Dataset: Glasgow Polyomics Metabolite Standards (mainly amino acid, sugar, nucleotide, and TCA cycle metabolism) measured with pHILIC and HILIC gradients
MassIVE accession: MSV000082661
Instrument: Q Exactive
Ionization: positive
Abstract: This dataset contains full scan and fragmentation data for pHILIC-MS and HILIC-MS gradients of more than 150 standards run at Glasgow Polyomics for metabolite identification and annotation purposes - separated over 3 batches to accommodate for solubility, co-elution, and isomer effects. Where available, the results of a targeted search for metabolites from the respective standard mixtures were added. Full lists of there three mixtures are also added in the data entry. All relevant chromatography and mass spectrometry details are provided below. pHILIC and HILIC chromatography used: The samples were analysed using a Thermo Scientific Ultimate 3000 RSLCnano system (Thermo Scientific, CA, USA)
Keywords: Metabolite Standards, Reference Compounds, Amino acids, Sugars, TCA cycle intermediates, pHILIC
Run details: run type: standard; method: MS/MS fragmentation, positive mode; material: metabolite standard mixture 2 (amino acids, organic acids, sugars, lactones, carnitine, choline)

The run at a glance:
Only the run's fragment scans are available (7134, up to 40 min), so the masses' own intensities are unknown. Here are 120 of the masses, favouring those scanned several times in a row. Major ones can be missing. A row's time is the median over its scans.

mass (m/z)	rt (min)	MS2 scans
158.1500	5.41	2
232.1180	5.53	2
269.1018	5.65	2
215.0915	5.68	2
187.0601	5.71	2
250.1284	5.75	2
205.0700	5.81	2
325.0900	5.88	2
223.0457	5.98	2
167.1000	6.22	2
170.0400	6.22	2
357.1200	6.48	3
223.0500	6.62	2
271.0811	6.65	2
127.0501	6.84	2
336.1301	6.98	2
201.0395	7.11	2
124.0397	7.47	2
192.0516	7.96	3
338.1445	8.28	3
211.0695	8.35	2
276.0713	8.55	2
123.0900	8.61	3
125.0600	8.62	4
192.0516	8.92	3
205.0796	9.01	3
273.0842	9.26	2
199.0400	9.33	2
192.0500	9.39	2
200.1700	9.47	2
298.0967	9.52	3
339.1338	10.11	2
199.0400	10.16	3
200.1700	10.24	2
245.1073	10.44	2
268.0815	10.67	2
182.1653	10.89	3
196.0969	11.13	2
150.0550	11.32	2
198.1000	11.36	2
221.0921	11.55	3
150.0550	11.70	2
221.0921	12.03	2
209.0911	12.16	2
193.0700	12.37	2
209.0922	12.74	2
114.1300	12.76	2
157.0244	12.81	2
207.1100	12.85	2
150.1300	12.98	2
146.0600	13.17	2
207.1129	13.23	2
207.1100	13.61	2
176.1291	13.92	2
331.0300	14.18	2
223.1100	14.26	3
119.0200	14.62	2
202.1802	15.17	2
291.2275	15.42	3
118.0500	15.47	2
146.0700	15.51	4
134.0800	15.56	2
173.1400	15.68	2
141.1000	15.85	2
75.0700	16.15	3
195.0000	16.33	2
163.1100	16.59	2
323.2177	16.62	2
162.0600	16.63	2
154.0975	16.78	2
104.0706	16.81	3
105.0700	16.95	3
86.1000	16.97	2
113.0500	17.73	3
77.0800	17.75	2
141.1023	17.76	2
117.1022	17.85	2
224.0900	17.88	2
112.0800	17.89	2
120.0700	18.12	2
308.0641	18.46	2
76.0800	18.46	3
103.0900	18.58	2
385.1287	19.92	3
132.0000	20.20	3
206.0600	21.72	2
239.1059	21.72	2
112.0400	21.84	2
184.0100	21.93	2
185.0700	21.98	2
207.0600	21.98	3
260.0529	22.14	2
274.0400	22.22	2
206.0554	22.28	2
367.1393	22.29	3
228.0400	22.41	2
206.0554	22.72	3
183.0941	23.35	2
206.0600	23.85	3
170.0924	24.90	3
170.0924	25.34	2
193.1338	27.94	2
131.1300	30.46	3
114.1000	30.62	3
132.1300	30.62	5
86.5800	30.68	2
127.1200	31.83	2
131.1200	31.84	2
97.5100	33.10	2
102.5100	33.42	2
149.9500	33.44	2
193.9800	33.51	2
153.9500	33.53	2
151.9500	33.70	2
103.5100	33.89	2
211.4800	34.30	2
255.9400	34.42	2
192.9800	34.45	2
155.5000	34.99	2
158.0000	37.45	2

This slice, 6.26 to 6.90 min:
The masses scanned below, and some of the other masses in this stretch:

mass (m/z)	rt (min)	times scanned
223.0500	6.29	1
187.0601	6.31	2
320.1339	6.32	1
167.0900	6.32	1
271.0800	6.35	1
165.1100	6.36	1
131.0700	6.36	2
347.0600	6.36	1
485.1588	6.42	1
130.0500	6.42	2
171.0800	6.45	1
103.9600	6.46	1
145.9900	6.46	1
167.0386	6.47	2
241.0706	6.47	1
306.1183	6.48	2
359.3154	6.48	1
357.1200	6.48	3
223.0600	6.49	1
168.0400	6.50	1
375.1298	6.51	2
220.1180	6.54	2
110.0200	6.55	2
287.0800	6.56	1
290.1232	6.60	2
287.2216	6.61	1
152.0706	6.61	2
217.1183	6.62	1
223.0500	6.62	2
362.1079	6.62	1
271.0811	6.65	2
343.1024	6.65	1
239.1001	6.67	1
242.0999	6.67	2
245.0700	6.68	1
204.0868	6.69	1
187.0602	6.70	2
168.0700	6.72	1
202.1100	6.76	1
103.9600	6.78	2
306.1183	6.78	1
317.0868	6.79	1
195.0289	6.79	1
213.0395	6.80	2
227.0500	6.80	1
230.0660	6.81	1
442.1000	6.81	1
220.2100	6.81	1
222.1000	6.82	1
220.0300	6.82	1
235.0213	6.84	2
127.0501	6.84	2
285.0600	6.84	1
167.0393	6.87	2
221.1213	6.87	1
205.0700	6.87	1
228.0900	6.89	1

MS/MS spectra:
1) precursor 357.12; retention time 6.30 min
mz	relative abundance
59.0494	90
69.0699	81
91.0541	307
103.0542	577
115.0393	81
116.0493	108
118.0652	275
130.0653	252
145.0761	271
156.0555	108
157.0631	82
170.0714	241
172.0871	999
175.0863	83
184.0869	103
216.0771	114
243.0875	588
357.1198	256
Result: By mass alone: 172.0871 C10H10N3+, 170.0714 C10H8N3+, 156.0555 C9H6N3+, 145.0761 C9H9N2+, 130.0653 C9H8N+, 118.0652 C8H8N+, 116.0493 C8H6N+, 115.0393 C5H7O3+, 103.0542 C8H7+, 91.0541 C7H7+, 69.0699 C5H9+, 59.0494 C3H7O+. Often a marker: 130.0653 (indole methylene), 91.0541 (benzyl or tropylium); isomers are possible. No confident formula. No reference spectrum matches.

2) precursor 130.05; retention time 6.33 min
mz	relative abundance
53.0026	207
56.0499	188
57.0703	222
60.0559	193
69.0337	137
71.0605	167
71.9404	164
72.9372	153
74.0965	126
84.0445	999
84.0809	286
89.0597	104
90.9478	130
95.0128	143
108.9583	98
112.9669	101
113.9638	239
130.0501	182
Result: By mass alone: 84.0445 C4H6NO+, 69.0337 C4H5O+, 56.0499 C3H6N+. Often a marker: 84.0445 (glutamate or glutamine fragment); isomers are possible. No confident formula. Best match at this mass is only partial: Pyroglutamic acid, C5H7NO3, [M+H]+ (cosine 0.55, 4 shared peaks).

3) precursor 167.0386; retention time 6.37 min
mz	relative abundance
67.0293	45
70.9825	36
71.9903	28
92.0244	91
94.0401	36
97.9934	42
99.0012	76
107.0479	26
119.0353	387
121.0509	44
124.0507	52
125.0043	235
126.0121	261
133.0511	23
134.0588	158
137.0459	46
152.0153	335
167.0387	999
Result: [M+H]+ of Thiopurine s-methylether (C6H6N4S); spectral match. CSc1ncnc2[nH]cnc12.
Fragment ions:
- m/z 67.0293 C3H3N2+
- m/z 71.9903 C2H2NS+
- m/z 92.0244 C4H2N3+
- m/z 94.0401 C4H4N3+
- m/z 97.9934 C3H2N2S+•
- m/z 99.0012 C3H3N2S+
- m/z 119.0353 C5H3N4+
- m/z 121.0509 C5H5N4+
- m/z 125.0043 C4H3N3S+•
- m/z 126.0121 C4H4N3S+
- m/z 133.0511 C6H5N4+
- m/z 134.0588 C6H6N4+•
- m/z 152.0153 C5H4N4S+•
- m/z 167.0387 C6H7N4S+ precursor

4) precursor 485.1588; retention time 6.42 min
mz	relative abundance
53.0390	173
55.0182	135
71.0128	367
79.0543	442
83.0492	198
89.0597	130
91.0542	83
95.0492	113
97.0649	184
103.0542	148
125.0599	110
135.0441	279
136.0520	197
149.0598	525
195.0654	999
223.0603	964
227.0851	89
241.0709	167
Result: By mass alone: 125.0599 C7H9O2+, 103.0542 C8H7+, 97.0649 C6H9O+, 95.0492 C6H7O+, 91.0542 C7H7+, 89.0597 C4H9O2+, 83.0492 C5H7O+, 79.0543 C6H7+, 71.0128 C3H3O2+, 55.0182 C3H3O+, 53.0390 C4H5+. No confident formula. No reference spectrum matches.

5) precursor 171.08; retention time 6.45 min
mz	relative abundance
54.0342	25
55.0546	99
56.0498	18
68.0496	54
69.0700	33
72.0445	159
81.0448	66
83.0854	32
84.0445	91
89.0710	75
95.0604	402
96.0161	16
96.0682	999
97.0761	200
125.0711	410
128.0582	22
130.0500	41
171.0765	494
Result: By mass alone: 55.0546 C4H7+. No confident formula. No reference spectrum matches.

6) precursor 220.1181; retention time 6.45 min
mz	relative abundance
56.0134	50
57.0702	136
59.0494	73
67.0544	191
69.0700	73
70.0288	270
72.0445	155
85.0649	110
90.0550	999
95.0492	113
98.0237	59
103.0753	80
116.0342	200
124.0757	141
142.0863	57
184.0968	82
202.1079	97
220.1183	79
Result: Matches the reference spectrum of pantothenic acid. Formula C9H17NO5, ion [M+H]+, structure CC(C)(CO)C(O)C(=O)NCCC(=O)O.
Fragment ions:
- m/z 56.0134 C2H2NO+
- m/z 57.0702 C4H9+
- m/z 59.0494 C3H7O+
- m/z 67.0544 C5H7+
- m/z 69.0700 C5H9+
- m/z 70.0288 C3H4NO+
- m/z 72.0445 C3H6NO+
- m/z 85.0649 C5H9O+
- m/z 90.0550 C3H8NO2+
- m/z 95.0492 C6H7O+
- m/z 98.0237 C4H4NO2+
- m/z 103.0753 C5H11O2+ (*C(O)C(C)(C)CO)
- m/z 116.0342 C4H6NO3+ (*C(=O)NCCC(=O)O)
- m/z 124.0757 C7H10NO+
- m/z 142.0863 C7H12NO2+
- m/z 184.0968 C9H14NO3+
- m/z 202.1079 C9H16NO4+
- m/z 220.1183 C9H18NO5+ precursor

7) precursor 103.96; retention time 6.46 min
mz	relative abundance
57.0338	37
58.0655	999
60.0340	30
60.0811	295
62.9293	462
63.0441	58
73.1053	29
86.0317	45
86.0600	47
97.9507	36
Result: No confident formula. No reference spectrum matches.

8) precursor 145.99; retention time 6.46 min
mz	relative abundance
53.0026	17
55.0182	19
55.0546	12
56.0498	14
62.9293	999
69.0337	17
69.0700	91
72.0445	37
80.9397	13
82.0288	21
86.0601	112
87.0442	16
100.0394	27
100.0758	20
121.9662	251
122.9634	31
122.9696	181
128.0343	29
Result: Likely inorganic or metal-containing ion. (p = 0.80)

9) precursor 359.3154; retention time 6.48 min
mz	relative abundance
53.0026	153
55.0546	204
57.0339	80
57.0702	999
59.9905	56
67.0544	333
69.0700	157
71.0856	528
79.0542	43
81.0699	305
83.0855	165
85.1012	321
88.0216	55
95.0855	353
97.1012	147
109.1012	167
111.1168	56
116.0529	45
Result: MG 18:0, C21H42O4, [M+H]+ (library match).
Fragment ions:
- m/z 55.0546 C4H7+
- m/z 57.0339 C3H5O+
- m/z 57.0702 C4H9+
- m/z 67.0544 C5H7+
- m/z 69.0700 C5H9+
- m/z 71.0856 C5H11+
- m/z 81.0699 C6H9+
- m/z 83.0855 C6H11+
- m/z 85.1012 C6H13+
- m/z 95.0855 C7H11+
- m/z 97.1012 C7H13+
- m/z 109.1012 C8H13+
- m/z 111.1168 C8H15+

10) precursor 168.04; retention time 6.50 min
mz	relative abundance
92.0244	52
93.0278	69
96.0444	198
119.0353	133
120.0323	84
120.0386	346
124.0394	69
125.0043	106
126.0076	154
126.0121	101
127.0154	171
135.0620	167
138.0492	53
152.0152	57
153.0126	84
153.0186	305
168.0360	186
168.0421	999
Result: By mass alone: 124.0394 C6H6NO2+, 119.0353 C5H3N4+, 96.0444 C5H6NO+, 92.0244 C4H2N3+. No confident formula. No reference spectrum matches.

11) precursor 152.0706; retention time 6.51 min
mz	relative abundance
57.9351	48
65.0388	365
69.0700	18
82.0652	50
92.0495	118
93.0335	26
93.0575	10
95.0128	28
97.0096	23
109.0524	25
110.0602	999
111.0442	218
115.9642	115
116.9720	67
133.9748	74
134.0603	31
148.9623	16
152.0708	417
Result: Putatively 2-Acetamidophenol (C8H9NO2, [M+H]+): c1(O)ccccc1NC(C)=O The spectrum does not separate it from 3-Acetamidophenol (CC(=O)Nc1cccc(O)c1).
Fragment ions:
- m/z 65.0388 C5H5+
- m/z 82.0652 C5H8N+
- m/z 92.0495 C6H6N+
- m/z 93.0335 C6H5O+
- m/z 110.0602 C6H8NO+
- m/z 111.0442 C6H7O2+
- m/z 134.0603 C8H8NO+
- m/z 152.0708 C8H10NO2+ precursor

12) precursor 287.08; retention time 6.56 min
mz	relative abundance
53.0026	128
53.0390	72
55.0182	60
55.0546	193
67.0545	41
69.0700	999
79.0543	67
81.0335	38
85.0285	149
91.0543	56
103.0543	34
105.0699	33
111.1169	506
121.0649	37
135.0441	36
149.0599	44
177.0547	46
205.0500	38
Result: By mass alone: 111.1169 C8H15+, 91.0543 C7H7+, 85.0285 C4H5O2+, 79.0543 C6H7+, 69.0700 C5H9+, 55.0546 C4H7+, 55.0182 C3H3O+, 53.0390 C4H5+. No confident formula. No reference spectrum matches.

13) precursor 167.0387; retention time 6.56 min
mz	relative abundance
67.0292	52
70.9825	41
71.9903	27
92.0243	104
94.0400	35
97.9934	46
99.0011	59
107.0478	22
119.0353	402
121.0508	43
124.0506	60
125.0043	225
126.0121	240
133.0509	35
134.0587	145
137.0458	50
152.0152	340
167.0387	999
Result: Level 2: Thiopurine s-methylether | C6H6N4S | [M+H]+ | CSc1ncnc2[nH]cnc12.
Fragment ions:
- m/z 67.0292 C3H3N2+
- m/z 71.9903 C2H2NS+
- m/z 92.0243 C4H2N3+
- m/z 94.0400 C4H4N3+
- m/z 97.9934 C3H2N2S+•
- m/z 99.0011 C3H3N2S+
- m/z 119.0353 C5H3N4+
- m/z 121.0508 C5H5N4+
- m/z 125.0043 C4H3N3S+•
- m/z 126.0121 C4H4N3S+
- m/z 133.0509 C6H5N4+
- m/z 134.0587 C6H6N4+•
- m/z 152.0152 C5H4N4S+•
- m/z 167.0387 C6H7N4S+ precursor

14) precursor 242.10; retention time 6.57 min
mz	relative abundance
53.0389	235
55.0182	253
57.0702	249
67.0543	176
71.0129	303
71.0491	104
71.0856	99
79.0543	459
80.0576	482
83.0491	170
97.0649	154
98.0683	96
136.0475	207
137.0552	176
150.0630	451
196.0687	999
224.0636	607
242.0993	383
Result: By mass alone: 97.0649 C6H9O+, 83.0491 C5H7O+, 79.0543 C6H7+, 71.0856 C5H11+, 71.0491 C4H7O+, 71.0129 C3H3O2+, 67.0543 C5H7+, 57.0702 C4H9+, 55.0182 C3H3O+, 53.0389 C4H5+. No confident formula. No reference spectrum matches.

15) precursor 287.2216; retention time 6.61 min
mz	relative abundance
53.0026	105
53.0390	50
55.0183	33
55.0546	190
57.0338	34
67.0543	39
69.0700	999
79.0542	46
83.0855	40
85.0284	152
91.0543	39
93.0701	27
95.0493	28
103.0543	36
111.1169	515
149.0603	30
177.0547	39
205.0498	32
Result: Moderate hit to 2,2,4-Trimethyl-1,3-pentadienol diisobutyrate, CC(C)C(=O)OCC(C)(C)C(OC(=O)C(C)C)C(C)C; C16H30O4 as [M+H]+. The formula is firmer than the structure.
Fragment ions:
- m/z 55.0546 C4H7+
- m/z 69.0700 C5H9+
- m/z 83.0855 C6H11+
- m/z 111.1169 C8H15+

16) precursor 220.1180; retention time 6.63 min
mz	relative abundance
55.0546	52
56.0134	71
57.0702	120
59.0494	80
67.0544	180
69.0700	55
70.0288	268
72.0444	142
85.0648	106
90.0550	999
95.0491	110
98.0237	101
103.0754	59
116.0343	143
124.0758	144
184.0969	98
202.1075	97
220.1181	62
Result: [M+H]+, C9H17NO5, N(CCC(=O)O)C(=O)C(O)C(C)(C)CO, pantothenic acid [level 2].
Fragment ions:
- m/z 55.0546 C4H7+
- m/z 56.0134 C2H2NO+
- m/z 57.0702 C4H9+
- m/z 59.0494 C3H7O+
- m/z 67.0544 C5H7+
- m/z 69.0700 C5H9+
- m/z 70.0288 C3H4NO+
- m/z 72.0444 C3H6NO+
- m/z 85.0648 C5H9O+
- m/z 90.0550 C3H8NO2+
- m/z 95.0491 C6H7O+
- m/z 98.0237 C4H4NO2+
- m/z 103.0754 C5H11O2+ (*C(O)C(C)(C)CO)
- m/z 116.0343 C4H6NO3+ (*C(=O)NCCC(=O)O)
- m/z 124.0758 C7H10NO+
- m/z 184.0969 C9H14NO3+
- m/z 202.1075 C9H16NO4+
- m/z 220.1181 C9H18NO5+ precursor

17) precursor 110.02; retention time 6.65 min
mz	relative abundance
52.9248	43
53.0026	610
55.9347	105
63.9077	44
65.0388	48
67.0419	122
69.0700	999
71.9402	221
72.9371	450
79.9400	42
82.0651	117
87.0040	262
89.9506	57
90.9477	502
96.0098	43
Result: No confident formula. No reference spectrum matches.

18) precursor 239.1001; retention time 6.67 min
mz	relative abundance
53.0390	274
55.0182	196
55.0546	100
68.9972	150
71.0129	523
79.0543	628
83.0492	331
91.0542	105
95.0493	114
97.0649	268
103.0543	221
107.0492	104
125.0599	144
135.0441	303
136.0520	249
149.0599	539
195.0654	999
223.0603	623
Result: By mass alone: 125.0599 C7H9O2+, 97.0649 C6H9O+, 95.0493 C6H7O+, 83.0492 C5H7O+, 79.0543 C6H7+, 71.0129 C3H3O2+, 55.0546 C4H7+, 55.0182 C3H3O+, 53.0390 C4H5+. No confident formula. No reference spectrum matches.

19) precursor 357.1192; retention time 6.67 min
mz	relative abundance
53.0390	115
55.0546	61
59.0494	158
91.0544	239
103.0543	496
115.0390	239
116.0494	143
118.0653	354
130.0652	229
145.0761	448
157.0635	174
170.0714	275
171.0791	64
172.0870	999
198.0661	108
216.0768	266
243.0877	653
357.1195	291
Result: By mass alone: 172.0870 C10H10N3+, 170.0714 C10H8N3+, 145.0761 C9H9N2+, 130.0652 C9H8N+, 118.0653 C8H8N+, 116.0494 C8H6N+, 115.0390 C5H7O3+, 103.0543 C8H7+, 91.0544 C7H7+, 59.0494 C3H7O+, 55.0546 C4H7+, 53.0390 C4H5+. Often a marker: 130.0652 (indole methylene), 91.0544 (benzyl or tropylium); isomers are possible. No confident formula. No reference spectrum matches.

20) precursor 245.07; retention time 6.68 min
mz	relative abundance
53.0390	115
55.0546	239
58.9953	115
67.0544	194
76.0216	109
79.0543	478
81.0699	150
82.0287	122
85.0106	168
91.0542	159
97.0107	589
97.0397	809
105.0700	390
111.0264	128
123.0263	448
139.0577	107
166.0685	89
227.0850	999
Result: By mass alone: 105.0700 C8H9+, 97.0397 C4H5N2O+, 91.0542 C7H7+, 82.0287 C4H4NO+, 81.0699 C6H9+, 79.0543 C6H7+, 67.0544 C5H7+, 55.0546 C4H7+, 53.0390 C4H5+. Often a marker: 91.0542 (benzyl or tropylium); isomers are possible. No confident formula. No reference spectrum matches.

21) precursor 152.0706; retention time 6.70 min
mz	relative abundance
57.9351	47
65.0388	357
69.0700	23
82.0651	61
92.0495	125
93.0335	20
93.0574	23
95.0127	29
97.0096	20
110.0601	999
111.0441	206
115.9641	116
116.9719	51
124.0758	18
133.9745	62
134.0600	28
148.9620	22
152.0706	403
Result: Neutral formula C8H9NO2 ([M+H]+); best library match 2-Acetamidophenol, SMILES O=C(C)Nc1ccccc1O. Alternative with the same formula: Acetaminophen (CC(=O)Nc1ccc(O)cc1).
Fragment ions:
- m/z 65.0388 C5H5+
- m/z 82.0651 C5H8N+
- m/z 92.0495 C6H6N+
- m/z 93.0335 C6H5O+
- m/z 110.0601 C6H8NO+
- m/z 111.0441 C6H7O2+
- m/z 134.0600 C8H8NO+
- m/z 152.0706 C8H10NO2+ precursor

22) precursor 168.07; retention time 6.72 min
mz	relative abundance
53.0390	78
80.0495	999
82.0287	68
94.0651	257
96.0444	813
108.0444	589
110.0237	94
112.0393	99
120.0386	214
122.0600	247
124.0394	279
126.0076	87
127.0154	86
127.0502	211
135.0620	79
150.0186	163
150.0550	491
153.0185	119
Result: By mass alone: 94.0651 C6H8N+. No confident formula. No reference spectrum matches.

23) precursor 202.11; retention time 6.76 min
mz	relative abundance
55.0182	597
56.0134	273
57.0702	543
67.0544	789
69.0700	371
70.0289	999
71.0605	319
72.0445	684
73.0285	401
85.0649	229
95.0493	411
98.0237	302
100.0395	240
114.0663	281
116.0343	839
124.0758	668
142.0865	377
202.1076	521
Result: By mass alone: 71.0605 C3H7N2+, 69.0700 C5H9+, 67.0544 C5H7+, 57.0702 C4H9+. No confident formula. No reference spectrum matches.

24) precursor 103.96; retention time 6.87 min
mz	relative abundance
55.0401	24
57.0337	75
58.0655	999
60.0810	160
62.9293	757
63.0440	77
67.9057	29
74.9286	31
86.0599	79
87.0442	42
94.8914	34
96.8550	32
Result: No confident formula. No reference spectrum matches.

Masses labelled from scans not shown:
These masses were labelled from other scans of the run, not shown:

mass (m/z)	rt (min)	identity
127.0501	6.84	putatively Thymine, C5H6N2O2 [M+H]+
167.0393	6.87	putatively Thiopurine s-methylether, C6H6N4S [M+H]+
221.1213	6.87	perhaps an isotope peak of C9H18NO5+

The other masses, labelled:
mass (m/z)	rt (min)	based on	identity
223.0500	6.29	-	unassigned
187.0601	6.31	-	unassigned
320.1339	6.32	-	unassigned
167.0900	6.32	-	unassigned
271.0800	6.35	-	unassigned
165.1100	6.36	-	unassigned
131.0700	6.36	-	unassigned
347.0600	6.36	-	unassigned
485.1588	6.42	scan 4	unassigned
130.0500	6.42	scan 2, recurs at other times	unassigned (perhaps background, or a peak's tail)
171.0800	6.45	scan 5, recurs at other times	unassigned (perhaps background, or a peak's tail)
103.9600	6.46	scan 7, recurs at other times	unassigned (perhaps background, or a peak's tail)
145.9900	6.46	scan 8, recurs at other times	probably an inorganic or metal-containing ion (perhaps background, or a peak's tail)
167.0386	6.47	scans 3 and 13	putatively Thiopurine s-methylether, C6H6N4S [M+H]+
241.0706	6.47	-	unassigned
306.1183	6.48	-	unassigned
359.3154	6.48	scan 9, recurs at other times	putatively MG 18:0, C21H42O4 [M+H]+ (perhaps background, or a peak's tail)
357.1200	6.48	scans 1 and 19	unassigned
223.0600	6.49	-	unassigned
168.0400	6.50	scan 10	unassigned
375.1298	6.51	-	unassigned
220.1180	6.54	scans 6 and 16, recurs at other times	putatively pantothenic acid, C9H17NO5 [M+H]+ (perhaps background, or a peak's tail)
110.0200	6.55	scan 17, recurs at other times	unassigned (perhaps background, or a peak's tail)
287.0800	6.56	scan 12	unassigned
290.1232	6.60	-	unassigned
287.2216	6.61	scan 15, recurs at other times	tentatively 2,2,4-Trimethyl-1,3-pentadienol diisobutyrate or an isomer, C16H30O4 [M+H]+, usually a lab contaminant (perhaps background, or a peak's tail)
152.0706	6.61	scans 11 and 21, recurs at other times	putatively 2-Acetamidophenol or an isomer, C8H9NO2 [M+H]+ (perhaps background, or a peak's tail)
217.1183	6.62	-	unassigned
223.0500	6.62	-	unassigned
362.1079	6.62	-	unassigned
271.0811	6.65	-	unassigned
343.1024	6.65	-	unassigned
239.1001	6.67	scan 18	unassigned
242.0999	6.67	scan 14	unassigned
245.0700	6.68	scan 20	unassigned
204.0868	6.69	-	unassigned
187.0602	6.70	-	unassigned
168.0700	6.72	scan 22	unassigned
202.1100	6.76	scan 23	unassigned
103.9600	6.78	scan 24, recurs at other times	unassigned (perhaps background, or a peak's tail)
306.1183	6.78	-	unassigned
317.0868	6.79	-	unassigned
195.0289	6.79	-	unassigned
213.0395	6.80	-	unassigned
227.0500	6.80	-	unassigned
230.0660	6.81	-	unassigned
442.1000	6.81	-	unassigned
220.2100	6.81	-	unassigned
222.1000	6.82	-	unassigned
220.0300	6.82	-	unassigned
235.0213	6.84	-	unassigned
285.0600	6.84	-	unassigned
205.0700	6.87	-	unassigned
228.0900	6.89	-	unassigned